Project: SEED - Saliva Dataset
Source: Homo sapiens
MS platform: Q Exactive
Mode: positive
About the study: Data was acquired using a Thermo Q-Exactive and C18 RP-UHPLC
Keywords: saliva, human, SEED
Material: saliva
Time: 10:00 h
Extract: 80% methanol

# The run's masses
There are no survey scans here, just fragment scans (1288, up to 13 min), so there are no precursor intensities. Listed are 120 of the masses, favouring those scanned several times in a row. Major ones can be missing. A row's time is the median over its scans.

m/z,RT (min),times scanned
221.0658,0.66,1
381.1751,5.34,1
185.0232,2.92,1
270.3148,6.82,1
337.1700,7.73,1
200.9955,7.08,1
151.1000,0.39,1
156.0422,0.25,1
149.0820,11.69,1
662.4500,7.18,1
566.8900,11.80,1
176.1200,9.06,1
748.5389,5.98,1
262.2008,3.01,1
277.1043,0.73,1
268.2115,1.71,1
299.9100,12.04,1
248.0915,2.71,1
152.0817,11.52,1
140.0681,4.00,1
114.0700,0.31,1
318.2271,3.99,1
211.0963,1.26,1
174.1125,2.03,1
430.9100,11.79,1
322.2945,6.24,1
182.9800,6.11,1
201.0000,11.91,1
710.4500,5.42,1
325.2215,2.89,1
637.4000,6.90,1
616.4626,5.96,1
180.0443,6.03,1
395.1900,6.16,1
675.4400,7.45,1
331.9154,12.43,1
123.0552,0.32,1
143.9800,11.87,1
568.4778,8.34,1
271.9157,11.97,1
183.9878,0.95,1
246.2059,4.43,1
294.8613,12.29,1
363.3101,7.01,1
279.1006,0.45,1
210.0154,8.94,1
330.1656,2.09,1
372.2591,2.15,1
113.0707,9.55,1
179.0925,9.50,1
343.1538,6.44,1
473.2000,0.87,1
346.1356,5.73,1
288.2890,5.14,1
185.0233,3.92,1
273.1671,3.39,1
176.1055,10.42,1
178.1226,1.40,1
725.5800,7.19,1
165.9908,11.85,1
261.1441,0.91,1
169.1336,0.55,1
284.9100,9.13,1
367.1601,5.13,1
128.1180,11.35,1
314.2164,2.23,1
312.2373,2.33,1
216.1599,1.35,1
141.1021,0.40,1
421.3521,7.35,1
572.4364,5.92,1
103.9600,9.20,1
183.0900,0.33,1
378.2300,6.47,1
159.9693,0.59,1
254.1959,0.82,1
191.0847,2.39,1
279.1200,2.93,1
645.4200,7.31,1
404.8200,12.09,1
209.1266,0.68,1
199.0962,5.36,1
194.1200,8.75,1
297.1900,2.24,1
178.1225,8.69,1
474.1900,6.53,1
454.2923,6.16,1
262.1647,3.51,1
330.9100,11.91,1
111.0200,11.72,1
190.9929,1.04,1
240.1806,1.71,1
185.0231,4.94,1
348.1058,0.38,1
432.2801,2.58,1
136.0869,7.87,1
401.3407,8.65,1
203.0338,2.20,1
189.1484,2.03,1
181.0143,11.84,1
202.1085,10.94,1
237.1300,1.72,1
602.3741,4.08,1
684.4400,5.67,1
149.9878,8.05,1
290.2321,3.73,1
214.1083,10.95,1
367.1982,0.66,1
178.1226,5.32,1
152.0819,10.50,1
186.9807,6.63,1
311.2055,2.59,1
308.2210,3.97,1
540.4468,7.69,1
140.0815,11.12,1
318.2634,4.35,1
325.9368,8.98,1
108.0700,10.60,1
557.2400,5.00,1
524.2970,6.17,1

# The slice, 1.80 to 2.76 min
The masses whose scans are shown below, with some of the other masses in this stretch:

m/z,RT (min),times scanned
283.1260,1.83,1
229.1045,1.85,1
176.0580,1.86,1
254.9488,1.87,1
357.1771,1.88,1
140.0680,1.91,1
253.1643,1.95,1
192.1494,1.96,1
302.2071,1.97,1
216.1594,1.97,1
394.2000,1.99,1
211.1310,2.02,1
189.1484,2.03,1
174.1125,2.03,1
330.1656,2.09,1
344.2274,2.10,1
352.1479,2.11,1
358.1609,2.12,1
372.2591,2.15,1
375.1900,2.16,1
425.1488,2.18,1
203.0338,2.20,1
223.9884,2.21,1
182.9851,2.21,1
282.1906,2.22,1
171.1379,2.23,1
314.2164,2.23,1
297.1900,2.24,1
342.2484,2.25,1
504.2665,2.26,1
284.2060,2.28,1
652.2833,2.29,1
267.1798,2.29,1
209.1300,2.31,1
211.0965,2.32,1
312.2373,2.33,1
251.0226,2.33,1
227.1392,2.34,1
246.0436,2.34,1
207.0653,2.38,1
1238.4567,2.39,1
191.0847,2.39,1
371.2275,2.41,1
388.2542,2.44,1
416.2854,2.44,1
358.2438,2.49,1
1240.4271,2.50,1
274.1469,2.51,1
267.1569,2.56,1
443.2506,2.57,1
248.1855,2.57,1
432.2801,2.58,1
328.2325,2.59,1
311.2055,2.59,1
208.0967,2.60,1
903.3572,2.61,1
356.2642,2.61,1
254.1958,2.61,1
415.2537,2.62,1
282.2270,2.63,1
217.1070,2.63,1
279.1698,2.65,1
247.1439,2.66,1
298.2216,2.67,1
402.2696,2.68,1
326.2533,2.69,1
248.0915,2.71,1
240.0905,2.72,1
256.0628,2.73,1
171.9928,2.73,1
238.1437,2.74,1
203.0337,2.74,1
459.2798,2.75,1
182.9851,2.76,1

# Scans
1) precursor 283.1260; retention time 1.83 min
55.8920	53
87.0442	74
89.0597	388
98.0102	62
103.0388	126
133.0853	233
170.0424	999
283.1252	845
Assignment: Ion C11H20N2NaO5+, likely [M+Na]+ of C11H20N2O5; structure open. (p = 0.96). Class: Carboxylic acids and derivatives.
Peaks: 283.1252 C11H20N2NaO5+ precursor; 170.0424 C5H9NNaO4+; 133.0853 C6H13O3+; 103.0388 C4H7O3+; 89.0597 C4H9O2+; 87.0442 C4H7O2+
Chance of each structure for C11H20N2O5 [M+Na]+: 0.07 Isoleucylglutamate, CCC(C)C(N)C(=O)NC(CCC(=O)O)C(=O)O; 0.05 Leu-Glu, CC(C)CC(N)C(=O)NC(CCC(=O)O)C(=O)O; 0.88 other

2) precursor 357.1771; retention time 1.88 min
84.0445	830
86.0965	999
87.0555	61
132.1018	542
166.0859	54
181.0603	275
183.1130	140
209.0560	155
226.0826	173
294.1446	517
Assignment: Ion C15H25N4O6+, likely [M+H]+ of C15H24N4O6; structure open. (p = 0.99).
Peaks: 294.1446 C14H20N3O4+; 226.0826 C9H12N3O4+; 209.0560 C9H9N2O4+; 183.1130 C9H15N2O2+; 181.0603 C8H9N2O3+; 166.0859 C9H12NO2+; 132.1018 C6H14NO2+; 87.0555 C3H7N2O+; 86.0965 C5H12N+; 84.0445 C4H6NO+

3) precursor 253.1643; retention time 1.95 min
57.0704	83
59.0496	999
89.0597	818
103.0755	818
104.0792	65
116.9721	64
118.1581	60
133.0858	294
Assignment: [M+H]+ of C11H24O6: 2,5,8,11,14-Pentaoxahexadecan-16-ol, COCCOCCOCCOCCOCCO. (p = 0.92). Class: Organooxygen compounds.
Peaks: 133.0858 C6H13O3+; 103.0755 C5H11O2+ (piece *CCOCCOC); 89.0597 C4H9O2+; 59.0496 C3H7O+; 57.0704 C4H9+
Chance of each structure for C11H24O6 [M+H]+: 0.92 2,5,8,11,14-Pentaoxahexadecan-16-ol, COCCOCCOCCOCCOCCO; 0.08 other

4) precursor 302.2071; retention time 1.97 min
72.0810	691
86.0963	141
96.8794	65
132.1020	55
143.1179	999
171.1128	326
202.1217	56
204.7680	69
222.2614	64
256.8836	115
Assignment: Ion C14H28N3O4+, likely [M+H]+ of C14H27N3O4; structure open. (p = 0.97).
Peaks: 202.1217 C13H16NO+; 171.1128 C8H15N2O2+; 143.1179 C7H15N2O+; 132.1020 C6H14NO2+; 86.0963 C5H12N+; 72.0810 C4H10N+
Chance of each structure for C14H27N3O4 [M+H]+: 0.17 Ala-Val-Ile, CCC(C)C(NC(=O)C(NC(=O)C(C)N)C(C)C)C(=O)O; 0.12 Ala-Val-Leu, CC(C)CC(NC(=O)C(NC(=O)C(C)N)C(C)C)C(=O)O; 0.71 other

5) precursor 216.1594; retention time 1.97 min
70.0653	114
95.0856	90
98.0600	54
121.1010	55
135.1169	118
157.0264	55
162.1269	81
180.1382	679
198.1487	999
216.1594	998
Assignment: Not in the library, but it fragments like swainsonine (OC1CN2CCCC(O)C2C1O) offset by +42.0470 = +C3H6. That gives C11H21NO3 ([M+H]+). The link is tentative.
Peaks: 216.1594 C11H22NO3+ precursor; 198.1487 C11H20NO2+; 180.1382 C11H18NO+; 162.1269 C11H16N+; 135.1169 C10H15+; 121.1010 C9H13+; 70.0653 C4H8N+

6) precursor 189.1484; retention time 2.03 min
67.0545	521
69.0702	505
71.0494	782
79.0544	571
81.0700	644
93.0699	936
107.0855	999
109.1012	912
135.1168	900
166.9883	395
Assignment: Ion C10H21O3+, likely [M+H]+ of C10H20O3; structure open. (p = 0.96).
Peaks: 135.1168 C10H15+; 109.1012 C8H13+; 107.0855 C8H11+; 93.0699 C7H9+; 81.0700 C6H9+; 79.0544 C6H7+; 71.0494 C4H7O+; 69.0702 C5H9+; 67.0545 C5H7+

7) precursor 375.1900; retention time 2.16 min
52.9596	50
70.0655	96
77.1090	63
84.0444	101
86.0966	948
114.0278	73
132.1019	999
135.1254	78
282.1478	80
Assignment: Ion C15H27N4O7+, likely [M+H]+ of C15H26N4O7; structure open. (p = 0.91).
Peaks: 132.1019 C6H14NO2+; 86.0966 C5H12N+; 84.0444 C4H6NO+; 70.0655 C4H8N+

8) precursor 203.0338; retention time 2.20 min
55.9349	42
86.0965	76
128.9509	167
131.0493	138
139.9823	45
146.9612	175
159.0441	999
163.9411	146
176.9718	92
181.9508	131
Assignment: Best ion formula, uncertain: C11H7O4+. (p = 0.86).
Peaks: 159.0441 C10H7O2+; 131.0493 C9H7O+
Chance of each structure for C11H6O4 [M+H]+: 0.32 Bergaptol, O=c1ccc2c(O)c3ccoc3cc2o1; 0.08 furo[3,2-g][1]benzofuran-4-carboxylic acid, O=C(O)c1cc2ccoc2c2occc12; 0.60 other

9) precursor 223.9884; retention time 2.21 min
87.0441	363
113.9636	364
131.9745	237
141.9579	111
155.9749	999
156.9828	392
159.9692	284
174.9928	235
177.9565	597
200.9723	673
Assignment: Reads as inorganic or metal-containing ion. (p = 0.80)

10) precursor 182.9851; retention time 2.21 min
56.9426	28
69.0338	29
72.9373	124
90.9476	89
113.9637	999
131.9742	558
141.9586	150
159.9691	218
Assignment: Reads as inorganic or metal-containing ion. (p = 0.80)

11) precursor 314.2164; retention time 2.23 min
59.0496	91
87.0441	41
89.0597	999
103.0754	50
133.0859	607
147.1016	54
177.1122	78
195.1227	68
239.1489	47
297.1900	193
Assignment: Ion C13H32NO7+, likely [M+NH4]+ of C13H28O7; structure open. (p = 1.00). Class: Organooxygen compounds.
Peaks: 297.1900 C13H29O7+; 239.1489 C10H23O6+; 195.1227 C8H19O5+; 147.1016 C7H15O3+; 133.0859 C6H13O3+; 103.0754 C5H11O2+; 89.0597 C4H9O2+; 87.0441 C4H7O2+; 59.0496 C3H7O+

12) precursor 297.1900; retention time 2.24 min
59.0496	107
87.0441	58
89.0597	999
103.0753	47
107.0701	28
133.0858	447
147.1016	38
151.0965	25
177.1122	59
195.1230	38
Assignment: Appears at about the same time as scan 11, and together they fit one molecule, C13H28O7, as [M+NH4]+ there and [M+H]+ here. The ion is then C13H29O7+.
Peaks: 195.1230 C8H19O5+; 177.1122 C8H17O4+; 151.0965 C6H15O4+; 147.1016 C7H15O3+; 133.0858 C6H13O3+; 107.0701 C4H11O3+; 103.0753 C5H11O2+; 89.0597 C4H9O2+; 87.0441 C4H7O2+; 59.0496 C3H7O+

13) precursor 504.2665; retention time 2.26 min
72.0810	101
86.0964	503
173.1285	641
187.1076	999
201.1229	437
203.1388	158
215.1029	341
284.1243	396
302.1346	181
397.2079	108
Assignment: Ion C21H38N5O9+, likely [M+H]+ of C21H37N5O9; structure open. (p = 1.00).
Peaks: 397.2079 C18H29N4O6+; 302.1346 C12H20N3O6+; 284.1243 C12H18N3O5+; 215.1029 C9H15N2O4+; 203.1388 C9H19N2O3+; 201.1229 C9H17N2O3+; 187.1076 C8H15N2O3+; 173.1285 C8H17N2O2+; 86.0964 C5H12N+; 72.0810 C4H10N+

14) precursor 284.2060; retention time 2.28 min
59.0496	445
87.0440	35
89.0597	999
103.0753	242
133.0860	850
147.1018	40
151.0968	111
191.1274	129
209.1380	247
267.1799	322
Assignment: Ion C12H30NO6+, likely [M+NH4]+ of C12H26O6; structure open. (p = 0.99).
Peaks: 267.1799 C12H27O6+; 209.1380 C9H21O5+; 191.1274 C9H19O4+; 151.0968 C6H15O4+; 133.0860 C6H13O3+; 103.0753 C5H11O2+; 89.0597 C4H9O2+; 59.0496 C3H7O+
Chance of each structure for C12H26O6 [M+NH4]+: 0.05 CC(CO)OCC(C)OCCOCCOCCO (in silico); 0.05 CC(O)COC(C)COCCOCCOCCO (in silico); 0.03 COCCOCCOCCOCCOC(C)CO; 0.87 other

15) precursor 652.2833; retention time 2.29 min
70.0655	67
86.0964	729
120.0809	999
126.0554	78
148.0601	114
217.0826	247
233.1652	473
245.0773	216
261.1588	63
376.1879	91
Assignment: Ion C29H42N5O12+, likely [M+H]+ of C29H41N5O12; structure open. (p = 0.97). Class: Polypeptides.
Peaks: 376.1879 C19H26N3O5+; 261.1588 C15H21N2O2+; 245.0773 C9H13N2O6+; 233.1652 C14H21N2O+; 217.0826 C8H13N2O5+; 148.0601 C5H10NO4+; 126.0554 C6H8NO2+; 120.0809 C8H10N+; 86.0964 C5H12N+; 70.0655 C4H8N+
Chance of each structure for C29H41N5O12 [M+H]+: 0.15 CCC(C)C(NC(=O)C(N)Cc1ccccc1)C(=O)NC(CC(=O)O)C(=O)NC(CCC(=O)O)C(=O)NC(CCC(=O)O)C(=O)O (in silico); 0.06 CC(C)CC(NC(=O)C(N)Cc1ccccc1)C(=O)NC(CC(=O)O)C(=O)NC(CCC(=O)O)C(=O)NC(CCC(=O)O)C(=O)O (in silico); 0.79 other

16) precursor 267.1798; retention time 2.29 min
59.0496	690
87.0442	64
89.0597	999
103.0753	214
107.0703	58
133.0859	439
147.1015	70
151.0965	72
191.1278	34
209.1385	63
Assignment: Appears at about the same time as scan 14, and together they fit one molecule, C12H26O6, as [M+NH4]+ there and [M+H]+ here. That would make the ion C12H27O6+.
Peaks: 209.1385 C9H21O5+; 151.0965 C6H15O4+; 147.1015 C7H15O3+; 133.0859 C6H13O3+; 107.0703 C4H11O3+; 103.0753 C5H11O2+; 89.0597 C4H9O2+; 87.0442 C4H7O2+; 59.0496 C3H7O+
Chance of each structure for C12H26O6 [M+H]+: 0.08 CC(O)COCCOCCOCCOCC(C)O; 0.05 CC(CO)OCCOCCOCCOC(C)CO; 0.05 OCCCOCCOCCOCCOCCCO; 0.04 CC(CO)OCC(C)OCCOCCOCCO (in silico); 0.03 CC(O)COC(C)COCCOCCOCCO (in silico); 0.75 other

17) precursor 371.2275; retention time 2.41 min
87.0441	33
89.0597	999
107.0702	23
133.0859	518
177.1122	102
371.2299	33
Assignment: [M+H]+ of C16H34O9: Octaethylene glycol, OCCOCCOCCOCCOCCOCCOCCOCCO. (p = 0.92). Class: Organooxygen compounds.
Peaks: 371.2299 C16H35O9+ precursor; 177.1122 C8H17O4+ (piece *CCOCCOCCOCCO); 133.0859 C6H13O3+ (piece *CCOCCOCCO); 89.0597 C4H9O2+ (piece *CCOCCO)
Chance of each structure for C16H34O9 [M+H]+: 0.92 Octaethylene glycol, OCCOCCOCCOCCOCCOCCOCCOCCO; 0.08 other

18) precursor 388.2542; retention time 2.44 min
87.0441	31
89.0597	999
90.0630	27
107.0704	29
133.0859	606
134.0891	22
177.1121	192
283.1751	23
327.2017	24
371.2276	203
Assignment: Comes out with scan 17, and together they fit one molecule, C16H34O9, as [M+H]+ there and [M+NH4]+ here. [M+NH4]+ of C16H34O9: Octaethylene glycol, OCCOCCOCCOCCOCCOCCOCCOCCO. (p = 0.91). Class: Organooxygen compounds.
Peaks: 371.2276 C16H35O9+; 177.1121 C8H17O4+ (piece *CCOCCOCCOCCO); 133.0859 C6H13O3+ (piece *CCOCCOCCO); 89.0597 C4H9O2+ (piece *CCOCCO)
Chance of each structure for C16H34O9 [M+NH4]+: 0.91 Octaethylene glycol, OCCOCCOCCOCCOCCOCCOCCOCCO; 0.09 other

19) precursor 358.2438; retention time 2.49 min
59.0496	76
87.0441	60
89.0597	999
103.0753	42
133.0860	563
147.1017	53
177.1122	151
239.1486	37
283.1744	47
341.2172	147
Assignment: Ion C15H36NO8+, likely [M+NH4]+ of C15H32O8; structure open. (p = 1.00). Class: Organooxygen compounds.
Peaks: 341.2172 C15H33O8+; 283.1744 C12H27O7+; 177.1122 C8H17O4+; 147.1017 C7H15O3+; 133.0860 C6H13O3+; 103.0753 C5H11O2+; 89.0597 C4H9O2+; 87.0441 C4H7O2+; 59.0496 C3H7O+

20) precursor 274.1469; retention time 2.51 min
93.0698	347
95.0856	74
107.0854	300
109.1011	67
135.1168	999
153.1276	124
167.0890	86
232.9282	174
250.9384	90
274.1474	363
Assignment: Composition C13H24NO3S+; not identified further. (p = 0.99).
Peaks: 274.1474 C13H24NO3S+ precursor; 167.0890 C10H15S+; 153.1276 C10H17O+; 135.1168 C10H15+; 109.1011 C8H13+; 107.0854 C8H11+; 95.0856 C7H11+; 93.0698 C7H9+

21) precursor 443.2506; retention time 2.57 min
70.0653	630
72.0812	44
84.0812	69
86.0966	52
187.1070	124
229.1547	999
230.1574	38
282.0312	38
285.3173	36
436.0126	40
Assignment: Ion C20H35N4O7+, likely [M+H]+ of C20H34N4O7; structure open. (p = 0.98).
Peaks: 229.1547 C11H21N2O3+; 187.1070 C8H15N2O3+; 86.0966 C5H12N+; 84.0812 C5H10N+; 72.0812 C4H10N+; 70.0653 C4H8N+
Chance of each structure for C20H34N4O7 [M+H]+: 0.07 CC(C)CC(NC(=O)C1CCCN1C(=O)C(NC(=O)C(N)CC(=O)O)C(C)C)C(=O)O (in silico); 0.04 CCC(C)C(NC(=O)C1CCCN1C(=O)C(NC(=O)C(N)CC(=O)O)C(C)C)C(=O)O (in silico); 0.89 other

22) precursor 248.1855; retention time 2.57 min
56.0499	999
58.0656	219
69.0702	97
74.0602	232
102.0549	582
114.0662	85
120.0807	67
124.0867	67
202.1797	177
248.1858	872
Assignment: Ion C12H26NO4+, likely [M+H]+ of C12H25NO4; structure open. (p = 0.98). Class: Carboxylic acids and derivatives.
Peaks: 248.1858 C12H26NO4+ precursor; 202.1797 C11H24NO2+; 120.0807 C8H10N+; 102.0549 C4H8NO2+; 74.0602 C3H8NO+; 69.0702 C5H9+; 58.0656 C3H8N+; 56.0499 C3H6N+

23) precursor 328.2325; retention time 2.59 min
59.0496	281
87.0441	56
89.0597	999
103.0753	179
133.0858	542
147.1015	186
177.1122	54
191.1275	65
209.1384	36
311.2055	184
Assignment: Ion C14H34NO7+, likely [M+NH4]+ of C14H30O7; structure open. (p = 0.99). Class: Organooxygen compounds.
Peaks: 311.2055 C14H31O7+; 177.1122 C8H17O4+; 147.1015 C7H15O3+; 133.0858 C6H13O3+; 103.0753 C5H11O2+; 89.0597 C4H9O2+; 87.0441 C4H7O2+; 59.0496 C3H7O+
Chance of each structure for C14H30O7 [M+NH4]+: 0.10 OCCCOCCOCCOCCOCCOCCCO; 0.05 OCCCOCCCOCCOCCOCCOCCO (in silico); 0.04 CC(O)COC(C)COCCOCCOCCOCCO (in silico); 0.81 other

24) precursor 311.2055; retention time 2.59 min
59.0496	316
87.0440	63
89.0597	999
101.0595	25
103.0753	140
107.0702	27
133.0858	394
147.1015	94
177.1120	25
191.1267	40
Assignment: Appears at about the same time as scan 23, and the two masses fit one molecule, C14H30O7, as [M+NH4]+ there and [M+H]+ here. The ion is then C14H31O7+.
Peaks: 147.1015 C7H15O3+; 133.0858 C6H13O3+; 103.0753 C5H11O2+; 89.0597 C4H9O2+; 87.0440 C4H7O2+; 59.0496 C3H7O+
Chance of each structure for C14H30O7 [M+H]+: 0.08 CC(O)COC(C)COCCOCCOCCOCCO (in silico); 0.07 CC(CO)OCC(C)OCCOCCOCCOCCO (in silico); 0.03 CC(O)COCCOCCOCCOCCOCC(C)O (in silico); 0.82 other

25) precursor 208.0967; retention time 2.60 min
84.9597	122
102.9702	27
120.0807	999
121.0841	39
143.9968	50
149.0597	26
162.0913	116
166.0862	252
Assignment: Level 2: N-acetylphenylalanine | C11H13NO3 | [M+H]+ | CC(=O)NC(Cc1ccccc1)C(=O)O. Class: Organic acids and derivatives > Carboxylic acids and derivatives.
Peaks: 166.0862 C9H12NO2+; 162.0913 C10H12NO+; 149.0597 C9H9O2+ (piece *C(Cc1ccccc1)C(=O)O); 120.0807 C8H10N+ phenylalanine immonium

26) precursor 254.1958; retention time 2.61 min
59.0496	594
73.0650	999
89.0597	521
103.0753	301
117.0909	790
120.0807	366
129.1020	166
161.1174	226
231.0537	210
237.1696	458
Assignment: Composition C11H28NO5+; not identified further. (p = 1.00). Class: Organooxygen compounds.
Peaks: 237.1696 C11H25O5+; 161.1174 C8H17O3+; 117.0909 C6H13O2+; 103.0753 C5H11O2+; 89.0597 C4H9O2+; 73.0650 C4H9O+; 59.0496 C3H7O+

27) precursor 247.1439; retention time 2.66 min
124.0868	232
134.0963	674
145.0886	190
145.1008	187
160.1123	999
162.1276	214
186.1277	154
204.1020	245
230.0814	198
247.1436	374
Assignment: Composition C14H19N2O2+; not identified further. (p = 0.96).
Peaks: 247.1436 C14H19N2O2+ precursor; 204.1020 C12H14NO2+; 186.1277 C13H16N+; 162.1276 C11H16N+; 160.1123 C11H14N+; 145.1008 C11H13+; 145.0886 C10H11N+•; 134.0963 C9H12N+

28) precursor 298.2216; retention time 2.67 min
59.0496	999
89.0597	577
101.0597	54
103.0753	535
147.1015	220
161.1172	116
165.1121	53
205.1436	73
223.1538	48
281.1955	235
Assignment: Ion C13H32NO6+, likely [M+NH4]+ of C13H28O6; structure open. (p = 1.00). Class: Organooxygen compounds.
Peaks: 281.1955 C13H29O6+; 223.1538 C10H23O5+; 205.1436 C10H21O4+; 165.1121 C7H17O4+; 161.1172 C8H17O3+; 147.1015 C7H15O3+; 103.0753 C5H11O2+; 101.0597 C5H9O2+; 89.0597 C4H9O2+; 59.0496 C3H7O+
Chance of each structure for C13H28O6 [M+NH4]+: 0.09 COCCOCCCOCCOCCOCCOC (in silico); 0.03 OCCCOCCCOCCCOCCOCCO (in silico); 0.88 other

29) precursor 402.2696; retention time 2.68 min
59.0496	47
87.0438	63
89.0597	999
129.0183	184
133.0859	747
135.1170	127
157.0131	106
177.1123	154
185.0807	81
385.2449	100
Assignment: Ion C17H40NO9+, likely [M+NH4]+ of C17H36O9; structure open. (p = 0.95). Class: Organooxygen compounds.
Peaks: 385.2449 C17H37O9+; 185.0807 C9H13O4+; 177.1123 C8H17O4+; 157.0131 C6H5O5+; 135.1170 C10H15+; 133.0859 C6H13O3+; 129.0183 C5H5O4+; 89.0597 C4H9O2+; 87.0438 C4H7O2+; 59.0496 C3H7O+
Chance of each structure for C17H36O9 [M+NH4]+: 0.23 COCCOCCOCCOCCOCCOCCOCCOCCO; 0.06 OCCOCCOCCOCCCOCCOCCOCCOCCO (in silico); 0.03 OCCOCCOCCCOCCOCCOCCOCCOCCO (in silico); 0.68 other

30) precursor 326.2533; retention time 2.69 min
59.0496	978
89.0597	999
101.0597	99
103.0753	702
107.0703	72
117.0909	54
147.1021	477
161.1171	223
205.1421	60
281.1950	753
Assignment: Best ion formula, uncertain: C15H36NO6+. (p = 0.62).
Peaks: 281.1950 C13H29O6+; 161.1171 C8H17O3+; 147.1021 C7H15O3+; 117.0909 C6H13O2+; 107.0703 C4H11O3+; 103.0753 C5H11O2+; 101.0597 C5H9O2+; 89.0597 C4H9O2+; 59.0496 C3H7O+

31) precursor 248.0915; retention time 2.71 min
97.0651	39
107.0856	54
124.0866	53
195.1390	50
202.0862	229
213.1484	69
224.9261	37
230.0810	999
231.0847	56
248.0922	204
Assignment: Composition C13H14NO4+; not identified further. (p = 0.92).
Peaks: 248.0922 C13H14NO4+ precursor; 230.0810 C13H12NO3+; 202.0862 C12H12NO2+; 107.0856 C8H11+

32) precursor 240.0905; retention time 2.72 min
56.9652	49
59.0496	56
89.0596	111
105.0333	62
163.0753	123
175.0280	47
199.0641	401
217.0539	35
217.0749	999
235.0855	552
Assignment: Reads as metal adduct ion. (p = 0.56)

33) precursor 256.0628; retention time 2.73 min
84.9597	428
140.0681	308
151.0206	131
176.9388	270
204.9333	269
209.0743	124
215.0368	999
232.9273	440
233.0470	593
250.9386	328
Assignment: Reads as iron adduct ion (FeC10H18NO3+). A better scan would help confirm this. (p = 0.78)

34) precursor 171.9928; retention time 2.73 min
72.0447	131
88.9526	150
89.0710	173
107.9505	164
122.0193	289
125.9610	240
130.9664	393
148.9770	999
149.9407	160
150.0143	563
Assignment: Reads as inorganic or metal-containing ion. (p = 0.80)

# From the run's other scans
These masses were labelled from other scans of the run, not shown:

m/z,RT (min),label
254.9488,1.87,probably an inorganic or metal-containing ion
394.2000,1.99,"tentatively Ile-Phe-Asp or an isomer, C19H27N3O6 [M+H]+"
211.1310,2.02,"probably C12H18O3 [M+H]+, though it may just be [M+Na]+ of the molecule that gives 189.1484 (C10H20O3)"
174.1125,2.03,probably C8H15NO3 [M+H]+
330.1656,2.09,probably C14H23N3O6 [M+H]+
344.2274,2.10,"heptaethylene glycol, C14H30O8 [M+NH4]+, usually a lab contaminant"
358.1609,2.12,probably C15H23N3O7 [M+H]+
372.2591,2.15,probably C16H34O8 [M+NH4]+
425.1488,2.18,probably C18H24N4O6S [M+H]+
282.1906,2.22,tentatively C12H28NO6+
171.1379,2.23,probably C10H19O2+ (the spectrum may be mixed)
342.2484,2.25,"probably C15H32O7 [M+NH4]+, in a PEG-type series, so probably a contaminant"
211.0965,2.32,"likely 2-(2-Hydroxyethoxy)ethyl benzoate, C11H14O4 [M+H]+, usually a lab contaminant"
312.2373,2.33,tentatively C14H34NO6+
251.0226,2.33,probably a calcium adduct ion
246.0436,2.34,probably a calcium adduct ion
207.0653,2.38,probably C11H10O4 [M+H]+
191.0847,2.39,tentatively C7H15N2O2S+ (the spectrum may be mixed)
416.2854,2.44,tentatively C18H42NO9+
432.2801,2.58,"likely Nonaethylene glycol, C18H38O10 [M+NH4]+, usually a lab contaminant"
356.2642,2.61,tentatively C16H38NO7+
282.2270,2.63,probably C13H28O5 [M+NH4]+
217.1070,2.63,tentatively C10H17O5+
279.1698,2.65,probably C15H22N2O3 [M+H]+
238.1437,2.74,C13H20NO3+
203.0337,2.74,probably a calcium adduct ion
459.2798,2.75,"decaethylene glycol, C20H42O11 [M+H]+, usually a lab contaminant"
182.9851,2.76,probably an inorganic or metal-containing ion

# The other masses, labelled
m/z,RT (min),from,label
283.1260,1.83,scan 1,probably C11H20N2O5 [M+Na]+
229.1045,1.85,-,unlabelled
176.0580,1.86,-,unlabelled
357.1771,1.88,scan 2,probably C15H24N4O6 [M+H]+
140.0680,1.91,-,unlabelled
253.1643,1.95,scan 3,"2,5,8,11,14-Pentaoxahexadecan-16-ol, C11H24O6 [M+H]+, usually a lab contaminant"
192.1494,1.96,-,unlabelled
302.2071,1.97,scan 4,probably C14H27N3O4 [M+H]+
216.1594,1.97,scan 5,probably C11H21NO3 [M+H]+
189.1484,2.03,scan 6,probably C10H20O3 [M+H]+
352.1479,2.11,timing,probably [M+Na]+ of the molecule that gives 330.1656 (C14H23N3O6)
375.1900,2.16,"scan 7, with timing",probably [M+NH4]+ of the molecule that gives 358.1609 (C15H23N3O7)
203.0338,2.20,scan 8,tentatively C11H7O4+
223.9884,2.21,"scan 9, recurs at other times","probably an inorganic or metal-containing ion (perhaps background, or a peak's tail)"
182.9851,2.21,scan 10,probably an inorganic or metal-containing ion
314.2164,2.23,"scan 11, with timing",probably [M+NH4]+ of the molecule that gives 297.1900 (C13H28O7)
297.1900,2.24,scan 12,probably C13H28O7 [M+H]+
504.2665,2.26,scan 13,probably C21H37N5O9 [M+H]+
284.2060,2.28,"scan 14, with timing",probably [M+NH4]+ of the molecule that gives 267.1798 (C12H26O6)
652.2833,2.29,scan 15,probably C29H41N5O12 [M+H]+
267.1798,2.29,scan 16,probably C12H26O6 [M+H]+
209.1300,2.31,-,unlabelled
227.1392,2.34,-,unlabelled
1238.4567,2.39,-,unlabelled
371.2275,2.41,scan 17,"Octaethylene glycol, C16H34O9 [M+H]+, usually a lab contaminant"
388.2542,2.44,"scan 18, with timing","probably [M+NH4]+ of the molecule that gives 371.2275 (Octaethylene glycol), usually a lab contaminant"
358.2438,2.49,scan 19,probably C15H32O8 [M+NH4]+
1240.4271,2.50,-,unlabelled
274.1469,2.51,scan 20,C13H24NO3S+
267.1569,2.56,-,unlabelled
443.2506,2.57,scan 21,probably C20H34N4O7 [M+H]+
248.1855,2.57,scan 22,probably C12H25NO4 [M+H]+
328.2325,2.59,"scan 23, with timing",probably [M+NH4]+ of the molecule that gives 311.2055 (C14H30O7)
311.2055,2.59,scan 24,probably C14H30O7 [M+H]+
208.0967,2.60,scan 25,"putatively N-acetylphenylalanine, C11H13NO3 [M+H]+"
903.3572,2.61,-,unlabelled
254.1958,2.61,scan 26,"C11H28NO5+, in a PEG-type series, so probably a contaminant"
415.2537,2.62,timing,"probably [M+H]+ of the molecule that gives 432.2801 (likely Nonaethylene glycol), usually a lab contaminant"
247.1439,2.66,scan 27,C14H19N2O2+
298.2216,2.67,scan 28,"probably C13H28O6 [M+NH4]+, in a PEG-type series, so probably a contaminant"
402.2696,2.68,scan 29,probably C17H36O9 [M+NH4]+
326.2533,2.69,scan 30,tentatively C15H36NO6+
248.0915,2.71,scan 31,C13H14NO4+
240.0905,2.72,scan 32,probably a metal adduct ion
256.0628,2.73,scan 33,probably an iron adduct ion
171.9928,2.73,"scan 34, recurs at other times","probably an inorganic or metal-containing ion (perhaps background, or a peak's tail)"

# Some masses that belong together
- At 2.09 min, 2 masses probably come from one molecule, C14H23N3O6: 330.1656 [M+H]+ and 352.1479 [M+Na]+.
- At 2.12 min, 2 masses probably come from one molecule, C15H23N3O7: 358.1609 [M+H]+ and 375.1900 [M+NH4]+.
- At 2.24 min, 2 masses probably come from one molecule, C13H28O7: 297.1900 [M+H]+ and 314.2164 [M+NH4]+.
- At 2.29 min, 2 masses probably come from one molecule, C12H26O6: 267.1798 [M+H]+ and 284.2060 [M+NH4]+.
- At 2.41 min, 2 masses probably come from one molecule, Octaethylene glycol (C16H34O9), usually a lab contaminant: 371.2275 [M+H]+ and 388.2542 [M+NH4]+.
- At 2.58 min, 2 masses probably come from one molecule, likely Nonaethylene glycol (C18H38O10), usually a lab contaminant: 432.2801 [M+NH4]+ and 415.2537 [M+H]+.
- At 2.59 min, 2 masses probably come from one molecule, C14H30O7: 311.2055 [M+H]+ and 328.2325 [M+NH4]+.